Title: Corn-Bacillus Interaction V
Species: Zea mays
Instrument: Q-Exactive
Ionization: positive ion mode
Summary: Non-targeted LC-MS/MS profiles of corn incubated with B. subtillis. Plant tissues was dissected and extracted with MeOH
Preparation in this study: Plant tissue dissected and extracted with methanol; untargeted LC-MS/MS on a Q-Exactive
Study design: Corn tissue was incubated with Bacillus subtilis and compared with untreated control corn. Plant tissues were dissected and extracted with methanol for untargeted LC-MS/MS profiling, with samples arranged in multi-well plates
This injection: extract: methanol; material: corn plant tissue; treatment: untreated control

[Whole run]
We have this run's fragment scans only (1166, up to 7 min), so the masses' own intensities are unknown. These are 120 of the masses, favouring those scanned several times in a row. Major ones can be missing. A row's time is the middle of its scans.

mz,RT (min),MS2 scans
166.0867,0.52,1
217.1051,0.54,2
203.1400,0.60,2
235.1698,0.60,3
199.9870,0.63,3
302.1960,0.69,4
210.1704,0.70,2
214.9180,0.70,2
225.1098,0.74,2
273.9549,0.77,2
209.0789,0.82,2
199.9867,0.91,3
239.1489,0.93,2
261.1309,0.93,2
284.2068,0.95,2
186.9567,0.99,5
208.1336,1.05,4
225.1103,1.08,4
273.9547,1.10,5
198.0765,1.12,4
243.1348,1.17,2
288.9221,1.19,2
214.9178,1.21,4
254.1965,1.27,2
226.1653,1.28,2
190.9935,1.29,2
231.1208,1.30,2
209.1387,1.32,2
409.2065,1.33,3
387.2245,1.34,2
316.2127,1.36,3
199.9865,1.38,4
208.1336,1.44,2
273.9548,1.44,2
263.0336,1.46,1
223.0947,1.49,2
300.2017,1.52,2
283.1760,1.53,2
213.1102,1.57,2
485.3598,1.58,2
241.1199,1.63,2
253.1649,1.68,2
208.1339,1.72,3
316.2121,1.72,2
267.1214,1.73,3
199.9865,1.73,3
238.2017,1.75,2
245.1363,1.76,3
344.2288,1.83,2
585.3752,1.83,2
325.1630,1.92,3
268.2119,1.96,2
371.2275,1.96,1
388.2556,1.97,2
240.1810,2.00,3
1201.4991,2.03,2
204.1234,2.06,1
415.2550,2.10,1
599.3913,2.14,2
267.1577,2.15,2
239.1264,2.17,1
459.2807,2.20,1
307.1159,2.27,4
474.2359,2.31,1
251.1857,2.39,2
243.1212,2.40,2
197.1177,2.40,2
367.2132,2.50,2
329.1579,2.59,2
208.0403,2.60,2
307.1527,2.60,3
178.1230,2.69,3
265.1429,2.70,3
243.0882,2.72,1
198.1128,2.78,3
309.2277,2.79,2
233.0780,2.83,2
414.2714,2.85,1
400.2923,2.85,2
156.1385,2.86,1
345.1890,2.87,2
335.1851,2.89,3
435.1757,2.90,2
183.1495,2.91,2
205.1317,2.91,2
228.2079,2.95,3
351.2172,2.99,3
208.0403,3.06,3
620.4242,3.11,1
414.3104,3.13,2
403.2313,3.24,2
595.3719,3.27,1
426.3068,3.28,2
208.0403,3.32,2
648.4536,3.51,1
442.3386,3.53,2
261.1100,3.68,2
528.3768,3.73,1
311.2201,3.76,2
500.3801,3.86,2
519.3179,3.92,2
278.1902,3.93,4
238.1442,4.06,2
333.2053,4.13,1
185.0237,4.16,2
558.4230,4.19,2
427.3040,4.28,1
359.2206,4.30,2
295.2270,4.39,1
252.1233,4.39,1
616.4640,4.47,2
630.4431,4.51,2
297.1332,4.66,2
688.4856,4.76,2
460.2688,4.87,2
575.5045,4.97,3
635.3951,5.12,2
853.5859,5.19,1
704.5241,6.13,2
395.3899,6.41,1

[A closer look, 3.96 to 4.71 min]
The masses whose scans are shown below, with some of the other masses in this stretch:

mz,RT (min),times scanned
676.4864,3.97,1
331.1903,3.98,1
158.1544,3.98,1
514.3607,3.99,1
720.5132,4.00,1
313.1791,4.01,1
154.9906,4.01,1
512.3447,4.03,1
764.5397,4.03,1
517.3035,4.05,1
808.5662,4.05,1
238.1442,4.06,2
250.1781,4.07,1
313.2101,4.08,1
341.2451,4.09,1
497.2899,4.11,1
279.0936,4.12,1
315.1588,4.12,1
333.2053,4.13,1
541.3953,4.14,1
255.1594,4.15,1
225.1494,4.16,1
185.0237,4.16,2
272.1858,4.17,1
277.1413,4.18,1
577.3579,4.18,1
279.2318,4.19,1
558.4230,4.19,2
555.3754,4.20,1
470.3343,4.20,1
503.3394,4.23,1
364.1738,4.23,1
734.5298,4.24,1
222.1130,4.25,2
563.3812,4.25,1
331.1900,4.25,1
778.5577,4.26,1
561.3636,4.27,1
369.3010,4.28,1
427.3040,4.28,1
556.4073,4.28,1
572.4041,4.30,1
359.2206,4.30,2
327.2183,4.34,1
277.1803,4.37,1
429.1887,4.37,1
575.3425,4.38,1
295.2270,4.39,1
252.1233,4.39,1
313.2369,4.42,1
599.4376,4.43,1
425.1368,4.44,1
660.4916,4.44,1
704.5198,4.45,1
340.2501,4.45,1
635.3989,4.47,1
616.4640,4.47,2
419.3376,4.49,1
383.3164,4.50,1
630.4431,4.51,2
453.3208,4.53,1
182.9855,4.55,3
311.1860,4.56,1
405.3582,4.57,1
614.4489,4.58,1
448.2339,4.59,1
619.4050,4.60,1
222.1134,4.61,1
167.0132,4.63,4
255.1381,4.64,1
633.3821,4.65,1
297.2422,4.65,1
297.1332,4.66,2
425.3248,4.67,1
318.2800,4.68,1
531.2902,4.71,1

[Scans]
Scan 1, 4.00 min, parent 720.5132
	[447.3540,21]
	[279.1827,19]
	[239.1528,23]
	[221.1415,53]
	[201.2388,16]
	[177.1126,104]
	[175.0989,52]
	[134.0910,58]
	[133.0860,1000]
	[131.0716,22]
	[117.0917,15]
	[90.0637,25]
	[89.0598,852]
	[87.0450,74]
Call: By mass alone: 89.0598 C4H9O2+, 87.0450 C4H7O2+.

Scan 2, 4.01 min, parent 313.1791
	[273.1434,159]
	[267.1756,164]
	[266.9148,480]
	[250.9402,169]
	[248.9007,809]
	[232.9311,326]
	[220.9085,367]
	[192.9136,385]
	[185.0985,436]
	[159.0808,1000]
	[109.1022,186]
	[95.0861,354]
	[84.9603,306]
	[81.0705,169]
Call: By mass alone: 109.1022 C8H13+, 95.0861 C7H11+, 81.0705 C6H9+.

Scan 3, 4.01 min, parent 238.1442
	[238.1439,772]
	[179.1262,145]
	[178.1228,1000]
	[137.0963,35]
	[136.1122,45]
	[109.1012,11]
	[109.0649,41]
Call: Ion C13H20NO3+, likely [M+H]+ of C13H19NO3; structure open.
Peak formulas, by exact mass:
- 109.0649 C7H9O+ (C6H11NO2 lost)
- 136.1122 C9H14N+ (C4H6O3 lost)
- 178.1228 C11H16NO+ (C2H4O2 lost)
- 238.1439 C13H20NO3+ (precursor)

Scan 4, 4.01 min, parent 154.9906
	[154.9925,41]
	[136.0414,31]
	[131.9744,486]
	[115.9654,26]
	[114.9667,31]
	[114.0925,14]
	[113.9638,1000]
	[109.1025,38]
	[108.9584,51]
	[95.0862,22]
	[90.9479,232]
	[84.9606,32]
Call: Reads as inorganic or metal-containing ion.

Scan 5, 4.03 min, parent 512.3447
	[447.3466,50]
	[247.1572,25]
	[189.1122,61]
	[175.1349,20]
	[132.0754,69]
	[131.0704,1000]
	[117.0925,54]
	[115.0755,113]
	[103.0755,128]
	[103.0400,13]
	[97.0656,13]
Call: Best ion formula, uncertain: C24H50NO10+.
Peak formulas, by exact mass:
- 103.0755 C5H11O2+
- 115.0755 C6H11O2+
- 131.0704 C6H11O3+
- 189.1122 C9H17O4+

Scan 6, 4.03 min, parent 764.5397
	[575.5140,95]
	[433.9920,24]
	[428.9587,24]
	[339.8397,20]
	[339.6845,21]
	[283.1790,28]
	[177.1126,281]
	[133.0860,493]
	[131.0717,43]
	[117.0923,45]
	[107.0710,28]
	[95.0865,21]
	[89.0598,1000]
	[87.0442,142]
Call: Best ion formula, uncertain: C36H78NO15+. Likely class: Organooxygen compounds.
Chance of each structure for C36H74O15 [M+NH4]+:
- 0.43 CCCCCCCCOCCOCCOCCOCCOCCOCCOCCOCCOCCOCCOCCOCCOCCOCCO
- 0.57 none of these
Peak formulas, by exact mass:
- 87.0442 C4H7O2+
- 89.0598 C4H9O2+
- 133.0860 C6H13O3+
- 177.1126 C8H17O4+

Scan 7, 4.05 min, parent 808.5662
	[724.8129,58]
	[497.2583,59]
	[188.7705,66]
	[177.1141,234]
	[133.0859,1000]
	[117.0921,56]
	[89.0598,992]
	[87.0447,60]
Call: Best ion formula, uncertain: C38H82NO16+. Likely class: Organooxygen compounds.
Peak formulas, by exact mass:
- 87.0447 C4H7O2+
- 89.0598 C4H9O2+
- 117.0921 C6H13O2+
- 133.0859 C6H13O3+
- 177.1141 C11H15NO+•

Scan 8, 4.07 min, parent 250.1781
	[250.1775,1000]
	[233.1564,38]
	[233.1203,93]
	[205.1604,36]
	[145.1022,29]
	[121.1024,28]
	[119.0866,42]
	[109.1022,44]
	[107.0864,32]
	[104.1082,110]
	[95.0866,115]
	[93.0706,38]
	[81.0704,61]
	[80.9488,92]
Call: Tentatively 13-aminotridec-8-enoic acid, NCCCCC=CCCCCCCC(=O)O or a related isomer (C13H25NO2, [M+Na]+). Likely class: Fatty Acyls. This ion alone may not settle the call.
Peak formulas, by exact mass:
- 81.0704 C6H9+ (C7H16NNaO2 lost)
- 93.0706 C7H9+
- 95.0866 C7H11+ (C6H14NNaO2 lost)
- 104.1082 C5H14NO+ (C8H11NaO lost)
- 107.0864 C8H11+
- 109.1022 C8H13+ (C5H12NNaO2 lost)
- 119.0866 C9H11+
- 121.1024 C9H13+
- 145.1022 C11H13+
- 250.1775 C13H25NNaO2+ (precursor)

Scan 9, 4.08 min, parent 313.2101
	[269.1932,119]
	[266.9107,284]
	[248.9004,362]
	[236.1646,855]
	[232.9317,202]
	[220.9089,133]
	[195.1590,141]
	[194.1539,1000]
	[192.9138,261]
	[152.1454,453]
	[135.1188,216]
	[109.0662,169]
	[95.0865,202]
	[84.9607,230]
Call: By mass alone: 95.0865 C7H11+.

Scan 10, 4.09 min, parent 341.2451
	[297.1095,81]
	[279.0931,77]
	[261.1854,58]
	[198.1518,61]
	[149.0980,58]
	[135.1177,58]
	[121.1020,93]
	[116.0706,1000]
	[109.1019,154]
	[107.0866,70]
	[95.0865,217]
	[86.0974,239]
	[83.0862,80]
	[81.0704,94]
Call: Best ion formula, uncertain: C18H33N2O4+.
Peak formulas, by exact mass:
- 81.0704 C6H9+
- 83.0862 C6H11+
- 86.0974 C5H12N+
- 95.0865 C7H11+
- 107.0866 C8H11+
- 109.1019 C8H13+
- 116.0706 C5H10NO2+
- 121.1020 C9H13+
- 135.1177 C10H15+
- 261.1854 C17H25O2+

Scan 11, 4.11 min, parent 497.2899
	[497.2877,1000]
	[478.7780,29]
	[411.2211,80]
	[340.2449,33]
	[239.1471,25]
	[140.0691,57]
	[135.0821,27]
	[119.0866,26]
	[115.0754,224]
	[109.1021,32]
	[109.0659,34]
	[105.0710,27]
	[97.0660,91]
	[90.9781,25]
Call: Best ion formula, uncertain: C28H42NaO6+. This scan alone may not settle the call.
Chance of each structure for C28H42O6 [M+Na]+:
- 0.09 COC(=O)C=C1CCC2C3CC(C)C4(O)CC5(CCC4(C)C3C(=O)CC12C)OCC(C)(C)CO5
- 0.04 C=C1CCC2C(C)(CC(O)C3OC3(C)C)C(O)CCC2(C)C1Cc1c(OC)oc(C)c(C)c1=O
- 0.87 none of these
Peak formulas, by exact mass:
- 90.9781 C3NaO2+
- 97.0660 C6H9O+
- 105.0710 C8H9+
- 109.0659 C7H9O+
- 109.1021 C8H13+
- 115.0754 C6H11O2+
- 119.0866 C9H11+
- 497.2877 C28H42NaO6+ (precursor)

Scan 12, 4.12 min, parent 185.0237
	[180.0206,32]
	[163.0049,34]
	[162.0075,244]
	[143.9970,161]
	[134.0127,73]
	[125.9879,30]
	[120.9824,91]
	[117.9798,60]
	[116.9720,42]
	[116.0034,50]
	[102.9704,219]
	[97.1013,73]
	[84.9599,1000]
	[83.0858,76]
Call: Probably not a sample metabolite as such: calcium adduct ion, CaC5H9N2O3+.

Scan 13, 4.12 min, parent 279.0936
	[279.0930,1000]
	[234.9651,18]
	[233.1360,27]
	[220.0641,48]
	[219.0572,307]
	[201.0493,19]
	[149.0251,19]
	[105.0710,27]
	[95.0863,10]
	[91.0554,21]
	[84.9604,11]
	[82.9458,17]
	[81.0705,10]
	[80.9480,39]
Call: Best ion formula, uncertain: C18H16OP+.

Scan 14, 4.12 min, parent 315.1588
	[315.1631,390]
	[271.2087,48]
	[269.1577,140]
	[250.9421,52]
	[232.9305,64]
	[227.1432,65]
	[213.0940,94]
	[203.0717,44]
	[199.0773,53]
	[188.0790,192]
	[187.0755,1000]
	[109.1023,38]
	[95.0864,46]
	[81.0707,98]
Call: [M+H]+ of C19H22O4; best candidate, uncertain: CC(=O)c1ccc2c(c1)C(=O)CC1C(C)(C(=O)O)CCCC21C.
Chance of each structure for C19H22O4 [M+H]+:
- 0.51 CC(=O)c1ccc2c(c1)C(=O)CC1C(C)(C(=O)O)CCCC21C
- 0.49 none of these
Peak formulas, by exact mass:
- 81.0707 C6H9+
- 95.0864 C7H11+
- 187.0755 C12H11O2+ (C7H12O2 lost)
- 203.0717 C12H11O3+ (C7H12O lost)
- 227.1432 C16H19O+ (C3H4O3 lost)
- 315.1631 C19H23O4+ (precursor)

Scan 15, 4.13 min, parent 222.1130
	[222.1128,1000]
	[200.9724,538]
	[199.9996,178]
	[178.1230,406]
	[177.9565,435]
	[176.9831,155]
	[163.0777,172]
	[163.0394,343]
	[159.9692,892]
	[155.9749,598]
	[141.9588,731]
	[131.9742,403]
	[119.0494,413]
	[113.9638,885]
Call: Best ion formula, uncertain: C12H16NO3+. This scan alone may not settle the call. Some main peaks are unassigned, so the spectrum may be mixed.

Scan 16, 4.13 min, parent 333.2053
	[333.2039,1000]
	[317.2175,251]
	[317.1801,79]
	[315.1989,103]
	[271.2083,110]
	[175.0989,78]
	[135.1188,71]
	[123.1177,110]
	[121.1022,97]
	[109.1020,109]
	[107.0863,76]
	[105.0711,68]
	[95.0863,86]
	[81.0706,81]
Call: Best ion formula, uncertain: C20H29O4+.

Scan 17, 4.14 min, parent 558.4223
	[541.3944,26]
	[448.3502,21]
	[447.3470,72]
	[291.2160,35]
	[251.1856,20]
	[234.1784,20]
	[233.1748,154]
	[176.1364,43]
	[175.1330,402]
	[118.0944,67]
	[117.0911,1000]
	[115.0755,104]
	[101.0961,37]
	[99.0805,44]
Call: [M+NH4]+ of C27H56O10; best candidate, uncertain: PPG (9), CC(O)COC(C)COC(C)COC(C)COC(C)COC(C)COC(C)COC(C)COC(C)CO. Likely class: Organooxygen compounds.
Chance of each structure for C27H56O10 [M+NH4]+:
- 0.67 PPG (9), CC(O)COC(C)COC(C)COC(C)COC(C)COC(C)COC(C)COC(C)COC(C)CO
- 0.33 none of these
Peak formulas, by exact mass:
- 99.0805 C6H11O+
- 115.0755 C6H11O2+
- 117.0911 C6H13O2+
- 175.1330 C9H19O3+
- 233.1748 C12H25O4+

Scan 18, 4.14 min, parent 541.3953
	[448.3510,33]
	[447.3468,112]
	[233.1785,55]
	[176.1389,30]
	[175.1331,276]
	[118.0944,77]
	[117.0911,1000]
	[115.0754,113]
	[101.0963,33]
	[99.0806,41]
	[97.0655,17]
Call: Comes out with scan 17, and the two masses fit one molecule, C27H56O10, as [M+NH4]+ there and [M+H]+ here. [M+H]+ of C27H56O10; best candidate, uncertain: PPG (9), CC(O)COC(C)COC(C)COC(C)COC(C)COC(C)COC(C)COC(C)COC(C)CO. Likely class: Organooxygen compounds.
Chance of each structure for C27H56O10 [M+H]+:
- 0.67 PPG (9), CC(O)COC(C)COC(C)COC(C)COC(C)COC(C)COC(C)COC(C)COC(C)CO
- 0.33 none of these
Peak formulas, by exact mass:
- 99.0806 C6H11O+
- 115.0754 C6H11O2+
- 117.0911 C6H13O2+
- 175.1331 C9H19O3+

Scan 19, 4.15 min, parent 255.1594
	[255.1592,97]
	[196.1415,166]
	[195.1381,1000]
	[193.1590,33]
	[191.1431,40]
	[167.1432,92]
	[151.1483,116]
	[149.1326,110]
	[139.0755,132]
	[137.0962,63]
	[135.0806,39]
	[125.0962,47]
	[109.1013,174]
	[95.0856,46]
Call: Ion C14H23O4+, likely [M+H]+ of C14H22O4; structure open.
Peak formulas, by exact mass:
- 95.0856 C7H11+ (C7H12O4 lost)
- 109.1013 C8H13+ (C6H10O4 lost)
- 125.0962 C8H13O+ (C6H10O3 lost)
- 137.0962 C9H13O+ (C5H10O3 lost)
- 139.0755 C8H11O2+ (C6H12O2 lost)
- 149.1326 C11H17+ (C3H6O4 lost)
- 151.1483 C11H19+ (C3H4O4 lost)
- 167.1432 C11H19O+ (C3H4O3 lost)
- 195.1381 C12H19O2+ (C2H4O2 lost)
- 255.1592 C14H23O4+ (precursor)

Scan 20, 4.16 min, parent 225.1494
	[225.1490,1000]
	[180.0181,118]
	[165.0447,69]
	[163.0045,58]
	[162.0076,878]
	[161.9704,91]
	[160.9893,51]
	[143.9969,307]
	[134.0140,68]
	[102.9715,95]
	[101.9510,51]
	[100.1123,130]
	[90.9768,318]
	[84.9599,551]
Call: Best ion formula, uncertain: C13H21O3+. This scan alone may not settle the call. Some main peaks are unassigned, so the spectrum may be mixed.

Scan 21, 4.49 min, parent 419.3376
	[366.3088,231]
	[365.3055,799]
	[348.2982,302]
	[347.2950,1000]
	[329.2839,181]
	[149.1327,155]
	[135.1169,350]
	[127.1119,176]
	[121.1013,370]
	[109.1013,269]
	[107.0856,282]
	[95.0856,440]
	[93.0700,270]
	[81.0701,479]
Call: Neutral losses: 3 H2O to 365.3055. By mass alone: 149.1327 C11H17+, 135.1169 C10H15+, 121.1013 C9H13+, 109.1013 C8H13+, 107.0856 C8H11+, 95.0856 C7H11+, 93.0700 C7H9+, 81.0701 C6H9+. Ranked ion formulas (unconfirmed): C23H47O6+, score 0.46.

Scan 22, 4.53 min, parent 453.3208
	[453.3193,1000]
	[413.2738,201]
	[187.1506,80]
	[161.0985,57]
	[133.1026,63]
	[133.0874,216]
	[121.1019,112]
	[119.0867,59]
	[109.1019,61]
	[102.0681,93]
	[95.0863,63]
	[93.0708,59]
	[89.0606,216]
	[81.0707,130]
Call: By mass alone: 121.1019 C9H13+, 119.0867 C9H11+, 109.1019 C8H13+, 95.0863 C7H11+, 93.0708 C7H9+, 89.0606 C4H9O2+, 81.0707 C6H9+.

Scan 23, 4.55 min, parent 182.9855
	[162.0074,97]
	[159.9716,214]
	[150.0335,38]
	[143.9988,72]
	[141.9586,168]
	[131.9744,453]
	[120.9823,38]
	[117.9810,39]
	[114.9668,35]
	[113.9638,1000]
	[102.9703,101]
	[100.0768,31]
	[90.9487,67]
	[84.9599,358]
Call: Reads as inorganic or metal-containing ion.

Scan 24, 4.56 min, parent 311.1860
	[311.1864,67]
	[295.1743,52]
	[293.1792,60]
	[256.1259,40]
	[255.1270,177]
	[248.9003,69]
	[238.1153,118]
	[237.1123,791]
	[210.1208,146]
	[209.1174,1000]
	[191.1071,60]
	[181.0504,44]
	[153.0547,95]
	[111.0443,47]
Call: Best ion formula, uncertain: C17H27O5+. This scan alone may not settle the call.
Peak formulas, by exact mass:
- 111.0443 C6H7O2+
- 153.0547 C8H9O3+ (C9H18O2 lost)
- 181.0504 C9H9O4+ (C8H18O lost)
- 191.1071 C12H15O2+ (C5H12O3 lost)
- 209.1174 C12H17O3+ (C5H10O2 lost)
- 237.1123 C13H17O4+ (C4H10O lost)
- 311.1864 C17H27O5+ (precursor)

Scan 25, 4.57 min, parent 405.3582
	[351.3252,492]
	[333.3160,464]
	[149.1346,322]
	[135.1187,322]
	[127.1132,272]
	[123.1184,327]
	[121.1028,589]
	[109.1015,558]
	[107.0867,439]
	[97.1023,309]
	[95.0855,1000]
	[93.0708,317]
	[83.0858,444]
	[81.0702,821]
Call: Neutral losses: 3 H2O to 351.3252. By mass alone: 109.1015 C8H13+, 107.0867 C8H11+, 97.1023 C7H13+, 95.0855 C7H11+, 93.0708 C7H9+, 83.0858 C6H11+, 81.0702 C6H9+.

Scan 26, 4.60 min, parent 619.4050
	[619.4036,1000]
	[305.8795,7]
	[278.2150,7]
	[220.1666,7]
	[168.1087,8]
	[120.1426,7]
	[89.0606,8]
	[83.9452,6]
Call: The ion is C30H60NaO11+. This ion alone may not settle the call.

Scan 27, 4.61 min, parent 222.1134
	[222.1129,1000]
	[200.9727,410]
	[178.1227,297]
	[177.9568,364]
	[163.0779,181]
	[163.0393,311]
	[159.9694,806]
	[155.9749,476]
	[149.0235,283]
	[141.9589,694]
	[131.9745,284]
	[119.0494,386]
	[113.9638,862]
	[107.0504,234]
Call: Best ion formula, uncertain: C12H16NO3+. This scan alone may not settle the call. Some main peaks are unassigned, so the spectrum may be mixed.

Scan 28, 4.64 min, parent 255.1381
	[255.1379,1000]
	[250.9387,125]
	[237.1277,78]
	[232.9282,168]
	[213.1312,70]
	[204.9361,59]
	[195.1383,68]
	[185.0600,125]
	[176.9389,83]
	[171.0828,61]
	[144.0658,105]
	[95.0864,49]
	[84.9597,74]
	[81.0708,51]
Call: Ion C17H19O2+, likely [M+H]+ of C17H18O2; structure open.

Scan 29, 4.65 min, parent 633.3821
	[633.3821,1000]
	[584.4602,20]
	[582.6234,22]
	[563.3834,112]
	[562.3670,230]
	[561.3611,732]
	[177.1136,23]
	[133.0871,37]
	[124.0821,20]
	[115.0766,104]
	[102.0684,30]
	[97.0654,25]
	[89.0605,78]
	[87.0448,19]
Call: Best ion formula, uncertain: C30H58NaO12+.
Peak formulas, by exact mass:
- 89.0605 C4H9O2+
- 115.0766 C6H11O2+
- 133.0871 C6H13O3+
- 563.3834 C29H55O10+ (CH3NaO2 lost)
- 633.3821 C30H58NaO12+ (precursor)

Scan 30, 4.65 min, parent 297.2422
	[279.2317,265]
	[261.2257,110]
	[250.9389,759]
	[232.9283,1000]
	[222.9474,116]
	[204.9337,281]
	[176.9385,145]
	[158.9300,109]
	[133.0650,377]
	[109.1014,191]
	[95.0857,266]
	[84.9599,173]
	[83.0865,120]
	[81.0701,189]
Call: The ion is C18H33O3+. This scan alone may not settle the call. Some main peaks are unassigned, so the spectrum may be mixed.

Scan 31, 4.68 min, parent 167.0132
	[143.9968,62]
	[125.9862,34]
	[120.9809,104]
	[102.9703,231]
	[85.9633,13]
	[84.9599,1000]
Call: Reads as inorganic or metal-containing ion.

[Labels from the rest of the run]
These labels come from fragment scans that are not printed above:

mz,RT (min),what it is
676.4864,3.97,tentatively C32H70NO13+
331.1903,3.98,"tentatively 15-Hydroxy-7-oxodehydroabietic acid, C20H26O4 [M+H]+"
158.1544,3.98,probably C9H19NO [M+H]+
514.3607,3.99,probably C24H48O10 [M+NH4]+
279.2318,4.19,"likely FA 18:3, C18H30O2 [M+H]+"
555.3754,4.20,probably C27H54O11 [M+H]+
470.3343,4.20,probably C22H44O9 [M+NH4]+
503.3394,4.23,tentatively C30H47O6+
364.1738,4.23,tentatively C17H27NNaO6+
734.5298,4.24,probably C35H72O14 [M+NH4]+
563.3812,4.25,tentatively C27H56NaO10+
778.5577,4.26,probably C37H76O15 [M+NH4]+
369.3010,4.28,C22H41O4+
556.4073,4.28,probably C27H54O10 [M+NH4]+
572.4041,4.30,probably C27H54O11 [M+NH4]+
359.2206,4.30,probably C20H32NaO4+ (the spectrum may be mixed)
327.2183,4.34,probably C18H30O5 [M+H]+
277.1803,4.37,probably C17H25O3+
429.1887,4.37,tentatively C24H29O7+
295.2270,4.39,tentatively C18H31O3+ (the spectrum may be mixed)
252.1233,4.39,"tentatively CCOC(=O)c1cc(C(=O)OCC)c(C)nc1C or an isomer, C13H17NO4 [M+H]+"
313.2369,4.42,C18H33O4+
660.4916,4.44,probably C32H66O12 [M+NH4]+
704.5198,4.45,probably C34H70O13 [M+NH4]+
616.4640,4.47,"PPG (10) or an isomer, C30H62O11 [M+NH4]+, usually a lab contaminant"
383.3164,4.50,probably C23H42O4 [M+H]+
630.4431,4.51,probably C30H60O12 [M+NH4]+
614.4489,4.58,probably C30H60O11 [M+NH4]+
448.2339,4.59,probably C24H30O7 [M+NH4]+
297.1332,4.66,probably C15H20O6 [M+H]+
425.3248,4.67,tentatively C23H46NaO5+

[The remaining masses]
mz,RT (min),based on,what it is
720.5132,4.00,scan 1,unknown
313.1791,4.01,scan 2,unknown
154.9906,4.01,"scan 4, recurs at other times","probably an inorganic or metal-containing ion (perhaps background, or a peak's tail)"
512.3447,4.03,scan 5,tentatively C24H50NO10+
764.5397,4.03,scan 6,tentatively C36H78NO15+
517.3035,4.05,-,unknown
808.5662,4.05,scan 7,tentatively C38H82NO16+
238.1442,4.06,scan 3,probably C13H19NO3 [M+H]+
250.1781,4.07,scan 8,"tentatively 13-aminotridec-8-enoic acid or an isomer, C13H25NO2 [M+Na]+"
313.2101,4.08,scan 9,unknown
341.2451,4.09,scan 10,tentatively C18H33N2O4+
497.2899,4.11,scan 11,tentatively C28H42NaO6+
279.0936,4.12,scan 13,tentatively C18H16OP+
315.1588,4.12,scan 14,"tentatively CC(=O)c1ccc2c(c1)C(=O)CC1C(C)(C(=O)O)CCCC21C, C19H22O4 [M+H]+"
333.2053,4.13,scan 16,tentatively C20H29O4+
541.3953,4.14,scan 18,"tentatively PPG (9), C27H56O10 [M+H]+, usually a lab contaminant"
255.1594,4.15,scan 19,probably C14H22O4 [M+H]+
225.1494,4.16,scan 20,tentatively C13H21O3+ (the spectrum may be mixed)
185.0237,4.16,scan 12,probably a calcium adduct ion
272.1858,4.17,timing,probably [M+NH4]+ of the molecule that gives 255.1594 (C14H22O4)
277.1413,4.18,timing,probably [M+Na]+ of the molecule that gives 255.1594 (C14H22O4)
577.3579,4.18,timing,probably [M+Na]+ of the molecule that gives 555.3754 (C27H54O11)
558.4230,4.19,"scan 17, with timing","probably [M+NH4]+ of the molecule that gives 541.3953 (tentatively PPG (9)), usually a lab contaminant"
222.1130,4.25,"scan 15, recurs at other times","tentatively C12H16NO3+ (the spectrum may be mixed) (perhaps background, or a peak's tail)"
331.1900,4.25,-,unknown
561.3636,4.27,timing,probably [M+Na]+ of the molecule that gives 556.4073 (C27H54O10)
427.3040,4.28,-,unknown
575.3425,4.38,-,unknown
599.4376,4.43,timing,"probably [M+H]+ of the molecule that gives 616.4640 (PPG (10) or an isomer), usually a lab contaminant"
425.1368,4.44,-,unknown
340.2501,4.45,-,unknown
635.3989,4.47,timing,probably [M+Na]+ of the molecule that gives 630.4431 (C30H60O12)
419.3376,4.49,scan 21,unknown
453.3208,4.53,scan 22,unknown
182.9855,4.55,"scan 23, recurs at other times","probably an inorganic or metal-containing ion (perhaps background, or a peak's tail)"
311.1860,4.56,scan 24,tentatively C17H27O5+
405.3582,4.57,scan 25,unknown
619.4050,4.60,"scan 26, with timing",probably [M+Na]+ of the molecule that gives 614.4489 (C30H60O11)
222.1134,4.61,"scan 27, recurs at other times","tentatively C12H16NO3+ (the spectrum may be mixed) (perhaps background, or a peak's tail)"
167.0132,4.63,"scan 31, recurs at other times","probably an inorganic or metal-containing ion (perhaps background, or a peak's tail)"
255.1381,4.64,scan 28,probably C17H18O2 [M+H]+
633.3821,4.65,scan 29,tentatively C30H58NaO12+
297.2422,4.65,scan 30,probably C18H33O3+ (the spectrum may be mixed)
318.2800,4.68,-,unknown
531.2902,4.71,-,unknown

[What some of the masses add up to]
- At 4.14 min, 2 masses probably come from one molecule, tentatively PPG (9) (C27H56O10), usually a lab contaminant: 541.3953 [M+H]+ and 558.4230 [M+NH4]+.
- At 4.15 min, 3 masses probably come from one molecule, C14H22O4: 255.1594 [M+H]+, 277.1413 [M+Na]+ and 272.1858 [M+NH4]+.
- At 4.20 min, 2 masses probably come from one molecule, C27H54O11: 555.3754 [M+H]+ and 577.3579 [M+Na]+.
- At 4.28 min, 2 masses probably come from one molecule, C27H54O10: 556.4073 [M+NH4]+ and 561.3636 [M+Na]+.
- At 4.47 min, 2 masses probably come from one molecule, PPG (10) or an isomer (C30H62O11), usually a lab contaminant: 616.4640 [M+NH4]+ and 599.4376 [M+H]+.
- At 4.51 min, 2 masses probably come from one molecule, C30H60O12: 630.4431 [M+NH4]+ and 635.3989 [M+Na]+.
- At 4.58 min, 2 masses probably come from one molecule, C30H60O11: 614.4489 [M+NH4]+ and 619.4050 [M+Na]+.